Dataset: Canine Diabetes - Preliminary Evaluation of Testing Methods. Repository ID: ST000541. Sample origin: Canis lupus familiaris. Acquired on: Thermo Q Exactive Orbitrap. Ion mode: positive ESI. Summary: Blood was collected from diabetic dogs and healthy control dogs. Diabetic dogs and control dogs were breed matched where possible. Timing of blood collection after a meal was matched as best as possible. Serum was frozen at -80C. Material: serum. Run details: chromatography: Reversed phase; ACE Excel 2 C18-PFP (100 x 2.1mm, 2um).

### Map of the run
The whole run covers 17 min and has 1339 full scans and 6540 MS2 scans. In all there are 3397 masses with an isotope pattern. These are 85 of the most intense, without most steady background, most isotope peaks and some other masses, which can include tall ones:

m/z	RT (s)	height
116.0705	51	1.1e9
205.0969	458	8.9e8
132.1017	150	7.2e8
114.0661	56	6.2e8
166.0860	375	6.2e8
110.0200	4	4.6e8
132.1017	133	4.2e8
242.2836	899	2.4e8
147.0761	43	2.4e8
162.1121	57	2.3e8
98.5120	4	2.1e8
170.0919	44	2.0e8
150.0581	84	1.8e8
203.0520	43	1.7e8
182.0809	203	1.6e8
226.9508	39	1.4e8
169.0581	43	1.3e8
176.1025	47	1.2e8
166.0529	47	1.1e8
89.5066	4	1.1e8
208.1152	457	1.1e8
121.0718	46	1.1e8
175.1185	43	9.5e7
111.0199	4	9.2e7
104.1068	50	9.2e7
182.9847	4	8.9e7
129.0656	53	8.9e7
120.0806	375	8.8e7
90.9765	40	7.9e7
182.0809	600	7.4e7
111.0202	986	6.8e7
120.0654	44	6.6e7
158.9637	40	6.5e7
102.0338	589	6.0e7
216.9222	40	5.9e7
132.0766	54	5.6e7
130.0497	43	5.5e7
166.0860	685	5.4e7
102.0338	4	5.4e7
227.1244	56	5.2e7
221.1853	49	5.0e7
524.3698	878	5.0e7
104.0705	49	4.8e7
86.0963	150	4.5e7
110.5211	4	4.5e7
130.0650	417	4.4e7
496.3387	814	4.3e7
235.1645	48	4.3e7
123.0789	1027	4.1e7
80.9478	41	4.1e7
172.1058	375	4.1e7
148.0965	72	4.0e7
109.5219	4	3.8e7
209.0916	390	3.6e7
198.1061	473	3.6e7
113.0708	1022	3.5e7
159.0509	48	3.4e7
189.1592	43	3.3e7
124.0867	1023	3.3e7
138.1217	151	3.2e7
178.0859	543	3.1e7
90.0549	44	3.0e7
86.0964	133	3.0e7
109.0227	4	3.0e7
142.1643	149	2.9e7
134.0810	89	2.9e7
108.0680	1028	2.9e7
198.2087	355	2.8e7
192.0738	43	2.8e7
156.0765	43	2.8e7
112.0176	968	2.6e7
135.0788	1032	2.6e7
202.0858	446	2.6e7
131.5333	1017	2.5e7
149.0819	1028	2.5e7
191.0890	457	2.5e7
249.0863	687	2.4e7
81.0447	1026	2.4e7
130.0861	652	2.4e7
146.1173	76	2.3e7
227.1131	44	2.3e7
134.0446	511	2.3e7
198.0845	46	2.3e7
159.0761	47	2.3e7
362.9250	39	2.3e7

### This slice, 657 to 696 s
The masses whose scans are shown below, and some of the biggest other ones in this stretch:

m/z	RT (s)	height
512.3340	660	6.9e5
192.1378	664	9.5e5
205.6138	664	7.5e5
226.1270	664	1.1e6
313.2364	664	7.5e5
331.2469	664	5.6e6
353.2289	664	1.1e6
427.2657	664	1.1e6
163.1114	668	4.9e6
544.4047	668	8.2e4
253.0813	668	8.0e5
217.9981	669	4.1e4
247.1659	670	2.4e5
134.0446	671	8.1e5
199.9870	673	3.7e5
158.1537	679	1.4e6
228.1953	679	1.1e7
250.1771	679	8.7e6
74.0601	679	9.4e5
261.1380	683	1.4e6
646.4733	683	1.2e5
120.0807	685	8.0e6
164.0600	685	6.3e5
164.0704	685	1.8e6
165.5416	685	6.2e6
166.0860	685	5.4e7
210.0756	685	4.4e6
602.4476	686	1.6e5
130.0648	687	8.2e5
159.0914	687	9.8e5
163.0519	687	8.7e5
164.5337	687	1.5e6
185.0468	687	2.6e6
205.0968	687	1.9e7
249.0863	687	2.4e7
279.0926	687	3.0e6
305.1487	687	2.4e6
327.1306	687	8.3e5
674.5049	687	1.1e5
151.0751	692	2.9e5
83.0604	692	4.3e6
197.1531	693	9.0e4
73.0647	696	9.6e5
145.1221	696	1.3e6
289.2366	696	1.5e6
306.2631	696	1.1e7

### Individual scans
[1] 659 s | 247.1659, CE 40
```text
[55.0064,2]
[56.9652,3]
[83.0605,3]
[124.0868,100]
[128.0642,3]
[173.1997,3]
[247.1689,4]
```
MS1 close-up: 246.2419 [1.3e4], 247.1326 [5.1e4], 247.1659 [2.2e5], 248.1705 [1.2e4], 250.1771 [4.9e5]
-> Composition C12H19N6+; not identified further. This scan alone may not settle the call.
Fragment ions:
- 124.0868 C6H10N3+ loss of C6H9N3
- 247.1689 precursor

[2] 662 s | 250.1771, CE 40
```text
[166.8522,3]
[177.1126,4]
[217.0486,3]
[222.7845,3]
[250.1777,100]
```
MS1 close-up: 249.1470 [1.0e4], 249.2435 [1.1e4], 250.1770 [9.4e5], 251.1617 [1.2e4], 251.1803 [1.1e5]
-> Composition C13H25NNaO2+; not identified further. This ion alone may not settle the call.

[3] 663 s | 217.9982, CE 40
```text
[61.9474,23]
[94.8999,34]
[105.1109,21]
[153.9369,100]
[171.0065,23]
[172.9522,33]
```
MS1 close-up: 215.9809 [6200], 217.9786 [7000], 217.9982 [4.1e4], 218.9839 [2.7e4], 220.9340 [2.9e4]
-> Likely inorganic or metal-containing ion.

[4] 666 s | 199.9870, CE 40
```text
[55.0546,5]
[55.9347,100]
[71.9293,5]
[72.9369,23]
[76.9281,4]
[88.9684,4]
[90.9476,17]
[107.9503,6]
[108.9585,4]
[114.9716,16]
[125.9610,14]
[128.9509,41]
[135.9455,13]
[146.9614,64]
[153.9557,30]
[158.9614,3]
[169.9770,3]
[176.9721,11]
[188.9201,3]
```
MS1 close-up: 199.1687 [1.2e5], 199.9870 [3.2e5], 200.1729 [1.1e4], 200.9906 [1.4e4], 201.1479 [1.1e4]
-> Likely inorganic or metal-containing ion.

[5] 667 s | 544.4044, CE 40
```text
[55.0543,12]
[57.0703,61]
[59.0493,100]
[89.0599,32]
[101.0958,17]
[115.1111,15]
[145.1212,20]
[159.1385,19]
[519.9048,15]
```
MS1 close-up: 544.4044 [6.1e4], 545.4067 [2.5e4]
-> Tentative composition C26H58NO10+. This spectrum alone may not be enough to confirm it.
Fragment ions:
- 55.0543 C4H7+
- 57.0703 C4H9+
- 59.0493 C3H7O+
- 89.0599 C4H9O2+
- 101.0958 C6H13O+
- 115.1111 C7H15O+
- 159.1385 C9H19O2+
Candidates for C26H54O10 [M+NH4]+, with the chance of each:
- CC(O)COC(C)COC(C)COC(C)COC(C)COC(C)COC(C)COC(C)COCCO (in silico) 0.07
- CC(CO)OCC(C)OCC(C)OCC(C)OCC(C)OCC(C)OCC(C)OCC(C)OCCO (in silico) 0.04
- something else 0.89

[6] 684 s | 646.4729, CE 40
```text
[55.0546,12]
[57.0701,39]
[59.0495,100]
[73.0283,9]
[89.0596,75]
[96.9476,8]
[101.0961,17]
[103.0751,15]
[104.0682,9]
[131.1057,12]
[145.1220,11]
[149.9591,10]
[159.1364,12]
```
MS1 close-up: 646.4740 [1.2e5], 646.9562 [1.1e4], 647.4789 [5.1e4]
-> No confident formula. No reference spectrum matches.

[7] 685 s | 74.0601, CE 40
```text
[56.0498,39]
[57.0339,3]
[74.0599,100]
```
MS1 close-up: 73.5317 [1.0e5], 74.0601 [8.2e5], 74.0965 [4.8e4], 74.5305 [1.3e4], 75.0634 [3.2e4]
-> Likely formula C3H7NO ([M+H]+, ion C3H8NO+).
Fragment ions:
- 56.0498 C3H6N+ loss of H2O
- 57.0339 C3H5O+ loss of NH3
- 74.0599 precursor
Candidates for C3H7NO [M+H]+, with the chance of each:
- Aminoacetone, CC(=O)CN 0.24
- Acetone oxime, CC(C)=NO 0.06
- N-Methylacetamide, CNC(C)=O 0.03
- 3-Aminopropanal, NCCC=O 0.03
- something else 0.64

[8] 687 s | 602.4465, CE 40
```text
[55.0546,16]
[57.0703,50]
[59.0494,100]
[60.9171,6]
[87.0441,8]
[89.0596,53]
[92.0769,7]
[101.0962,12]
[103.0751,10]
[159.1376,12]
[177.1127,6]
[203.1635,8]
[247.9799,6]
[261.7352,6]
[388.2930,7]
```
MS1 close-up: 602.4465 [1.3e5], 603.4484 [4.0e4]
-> Likely formula C29H60O11 ([M+NH4]+, ion C29H64NO11+). Likely class: Organooxygen compounds.
Fragment ions:
- 55.0546 C4H7+
- 57.0703 C4H9+
- 59.0494 C3H7O+
- 87.0441 C4H7O2+
- 89.0596 C4H9O2+
- 101.0962 C6H13O+
- 103.0751 C5H11O2+
- 159.1376 C9H19O2+
- 177.1127 C8H17O4+
- 203.1635 C11H23O3+

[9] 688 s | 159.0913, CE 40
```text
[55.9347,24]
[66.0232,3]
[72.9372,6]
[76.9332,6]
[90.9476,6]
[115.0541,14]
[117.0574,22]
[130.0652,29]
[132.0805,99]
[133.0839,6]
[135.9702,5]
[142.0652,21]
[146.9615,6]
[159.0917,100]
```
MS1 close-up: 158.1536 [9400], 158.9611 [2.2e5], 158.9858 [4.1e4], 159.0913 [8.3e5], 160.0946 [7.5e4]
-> Likely formula C10H10N2 ([M+H]+, ion C10H11N2+).
Fragment ions:
- 115.0541 C9H7+ loss of CH4N2
- 117.0574 C8H7N+•
- 130.0652 C9H8N+ loss of CH3N
- 132.0805 C9H10N+ loss of HCN
- 142.0652 C10H8N+ loss of NH3
- 159.0917 precursor
Candidates for C10H10N2 [M+H]+, with the chance of each:
- 1,2,3,4-tetrahydropyrrolo[2,3-b]indole, c1ccc2c3c([nH]c2c1)NCC3 0.15
- something else 0.85

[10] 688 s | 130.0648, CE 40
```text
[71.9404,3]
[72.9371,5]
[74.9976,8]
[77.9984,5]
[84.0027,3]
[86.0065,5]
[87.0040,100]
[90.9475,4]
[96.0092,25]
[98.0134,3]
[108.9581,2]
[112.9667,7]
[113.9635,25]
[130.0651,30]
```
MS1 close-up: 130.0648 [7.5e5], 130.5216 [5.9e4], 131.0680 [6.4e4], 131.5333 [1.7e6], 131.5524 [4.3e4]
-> Tentative composition C9H8N+. Possibly formed in the source. Much of the strong signal is not assigned to this ion.

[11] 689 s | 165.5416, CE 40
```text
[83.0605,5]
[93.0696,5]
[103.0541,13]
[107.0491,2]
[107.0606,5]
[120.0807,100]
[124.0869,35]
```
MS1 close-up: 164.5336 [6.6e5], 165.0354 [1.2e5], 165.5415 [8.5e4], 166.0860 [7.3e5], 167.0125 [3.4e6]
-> Likely multiply charged ion. This ion alone may not settle the call. The spectrum may be mixed.

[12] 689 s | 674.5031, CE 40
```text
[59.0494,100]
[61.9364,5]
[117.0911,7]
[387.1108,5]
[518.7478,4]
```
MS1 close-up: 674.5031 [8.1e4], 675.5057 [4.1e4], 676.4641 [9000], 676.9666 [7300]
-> [M+NH4]+ of C33H68O12, probably PPG (11), CC(O)COC(C)COC(C)COC(C)COC(C)COC(C)COC(C)COC(C)COC(C)COC(C)COC(C)CO. Likely class: Organooxygen compounds. This scan alone may not settle the call.
Fragment ions:
- 59.0494 C3H7O+
- 117.0911 C6H13O2+
Candidates for C33H68O12 [M+NH4]+, with the chance of each:
- PPG (11), CC(O)COC(C)COC(C)COC(C)COC(C)COC(C)COC(C)COC(C)COC(C)COC(C)COC(C)CO 0.87
- something else 0.13

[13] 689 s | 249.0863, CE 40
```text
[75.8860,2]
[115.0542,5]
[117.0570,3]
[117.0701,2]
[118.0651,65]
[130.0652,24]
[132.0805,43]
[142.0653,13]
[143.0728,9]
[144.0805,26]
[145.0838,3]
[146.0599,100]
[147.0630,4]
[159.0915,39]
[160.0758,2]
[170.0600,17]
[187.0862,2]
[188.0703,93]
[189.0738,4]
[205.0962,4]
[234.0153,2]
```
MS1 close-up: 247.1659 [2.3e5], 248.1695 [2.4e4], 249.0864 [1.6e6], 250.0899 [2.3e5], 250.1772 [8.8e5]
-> [M+H]+ of C12H12N2O4; best candidate, uncertain: 2-(carboxyamino)-3-(1H-indol-3-yl)propanoic acid, O=C(O)NC(Cc1c[nH]c2ccccc12)C(=O)O. Likely class: Carboxylic acids and derivatives.
Fragment ions:
- 115.0542 C9H7+ loss of C3H6N2O4
- 118.0651 C8H8N+ loss of C4H5NO4
- 130.0652 C9H8N+ loss of C3H5NO4
- 132.0805 C9H10N+ loss of C3H3NO4
- 142.0653 C10H8N+ loss of C2H5NO4
- 144.0805 C10H10N+ loss of C2H3NO4
- 146.0599 C9H8NO+ loss of C3H5NO3
- 159.0915 C10H11N2+ loss of C2H2O4
- 170.0600 C11H8NO+ loss of CH5NO3
- 188.0703 C11H10NO2+ loss of CH3NO2
Candidates for C12H12N2O4 [M+H]+, with the chance of each:
- 2-(carboxyamino)-3-(1H-indol-3-yl)propanoic acid, O=C(O)NC(Cc1c[nH]c2ccccc12)C(=O)O 0.64
- 3-(2-amino-2-carboxyethyl)indole-1-carboxylic acid, NC(Cc1cn(C(=O)O)c2ccccc12)C(=O)O 0.03
- something else 0.33

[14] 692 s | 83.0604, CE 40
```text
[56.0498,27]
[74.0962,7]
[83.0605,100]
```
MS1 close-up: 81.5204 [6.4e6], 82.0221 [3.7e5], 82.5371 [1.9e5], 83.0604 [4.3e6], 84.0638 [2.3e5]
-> Likely formula C4H6N2 ([M+H]+, ion C4H7N2+).
Fragment ions:
- 56.0498 C3H6N+ loss of HCN
- 83.0605 precursor
Candidates for C4H6N2 [M+H]+, with the chance of each:
- Fomepizole, Cc1cn[nH]c1 0.21
- 4-methylimidazole, Cc1cnc[nH]1 0.07
- something else 0.72

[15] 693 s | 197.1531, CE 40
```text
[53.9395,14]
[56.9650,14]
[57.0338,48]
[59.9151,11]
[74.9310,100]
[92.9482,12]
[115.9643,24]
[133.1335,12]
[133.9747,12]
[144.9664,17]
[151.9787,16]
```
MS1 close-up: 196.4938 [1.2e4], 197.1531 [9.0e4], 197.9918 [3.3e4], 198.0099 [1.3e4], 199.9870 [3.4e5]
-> Tentative composition C12H21O2+. This spectrum alone may not be enough to confirm it. Much of the strong signal is not assigned to this ion.

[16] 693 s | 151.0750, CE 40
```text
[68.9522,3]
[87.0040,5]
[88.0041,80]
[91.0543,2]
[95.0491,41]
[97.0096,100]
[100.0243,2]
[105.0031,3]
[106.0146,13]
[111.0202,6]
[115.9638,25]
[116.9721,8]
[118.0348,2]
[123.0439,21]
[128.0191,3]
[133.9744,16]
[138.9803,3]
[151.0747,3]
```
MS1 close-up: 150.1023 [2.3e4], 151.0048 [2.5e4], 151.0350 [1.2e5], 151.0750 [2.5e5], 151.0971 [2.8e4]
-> Composition C9H11O2+; not identified further. Possibly formed in the source. Much of the strong signal is not assigned to this ion.

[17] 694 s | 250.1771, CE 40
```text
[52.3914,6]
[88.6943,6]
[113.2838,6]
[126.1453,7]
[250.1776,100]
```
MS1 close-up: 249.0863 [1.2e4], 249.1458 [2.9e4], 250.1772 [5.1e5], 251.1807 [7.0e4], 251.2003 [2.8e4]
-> Composition C13H25NNaO2+; not identified further. This ion alone may not settle the call.

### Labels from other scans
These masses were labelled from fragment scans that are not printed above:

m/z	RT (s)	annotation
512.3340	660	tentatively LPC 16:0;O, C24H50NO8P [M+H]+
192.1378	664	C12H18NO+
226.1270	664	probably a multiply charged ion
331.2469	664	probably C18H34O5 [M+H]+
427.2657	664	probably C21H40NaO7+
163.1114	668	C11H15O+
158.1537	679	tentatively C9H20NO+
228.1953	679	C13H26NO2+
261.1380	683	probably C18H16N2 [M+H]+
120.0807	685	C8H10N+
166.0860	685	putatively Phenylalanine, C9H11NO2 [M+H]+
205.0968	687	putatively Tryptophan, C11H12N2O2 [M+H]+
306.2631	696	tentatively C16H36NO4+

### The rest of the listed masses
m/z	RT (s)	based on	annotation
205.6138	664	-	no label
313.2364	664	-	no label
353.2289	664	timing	probably [M+Na]+ of the molecule that gives 331.2469 (C18H34O5)
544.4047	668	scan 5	tentatively C26H58NO10+
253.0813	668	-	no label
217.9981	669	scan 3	probably an inorganic or metal-containing ion
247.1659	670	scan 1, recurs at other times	probably C12H19N6+ (perhaps background, or a peak's tail)
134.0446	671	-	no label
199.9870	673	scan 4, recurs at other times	probably an inorganic or metal-containing ion (perhaps background, or a peak's tail)
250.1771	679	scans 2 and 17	probably C13H25NNaO2+
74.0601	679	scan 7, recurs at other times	probably C3H7NO [M+H]+ (perhaps background, or a peak's tail)
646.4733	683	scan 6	no label
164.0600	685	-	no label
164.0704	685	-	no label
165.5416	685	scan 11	probably a multiply charged ion
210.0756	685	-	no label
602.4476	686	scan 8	probably C29H60O11 [M+NH4]+
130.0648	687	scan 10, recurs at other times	tentatively C9H8N+ (the spectrum may be mixed) (perhaps background, or a peak's tail)
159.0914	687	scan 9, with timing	C10H11N2+, probably an in-source fragment of the molecule that gives 249.0863 (C12H12N2O4)
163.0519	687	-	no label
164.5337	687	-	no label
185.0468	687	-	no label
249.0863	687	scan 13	tentatively 2-(carboxyamino)-3-(1H-indol-3-yl)propanoic acid, C12H12N2O4 [M+H]+
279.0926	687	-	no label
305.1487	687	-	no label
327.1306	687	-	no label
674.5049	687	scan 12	likely PPG (11), C33H68O12 [M+NH4]+, usually a lab contaminant
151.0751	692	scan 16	probably C9H11O2+ (the spectrum may be mixed)
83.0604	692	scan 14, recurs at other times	probably C4H6N2 [M+H]+ (perhaps background, or a peak's tail)
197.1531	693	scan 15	tentatively C12H21O2+ (the spectrum may be mixed)
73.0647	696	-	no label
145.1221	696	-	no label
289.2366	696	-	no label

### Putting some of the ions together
- At 664 s, 2 masses probably come from one molecule, C18H34O5: 331.2469 [M+H]+ and 353.2289 [M+Na]+.
- At 687 s, 2 masses probably come from one molecule, tentatively 2-(carboxyamino)-3-(1H-indol-3-yl)propanoic acid (C12H12N2O4): 249.0863 [M+H]+ and 159.0914 fragment.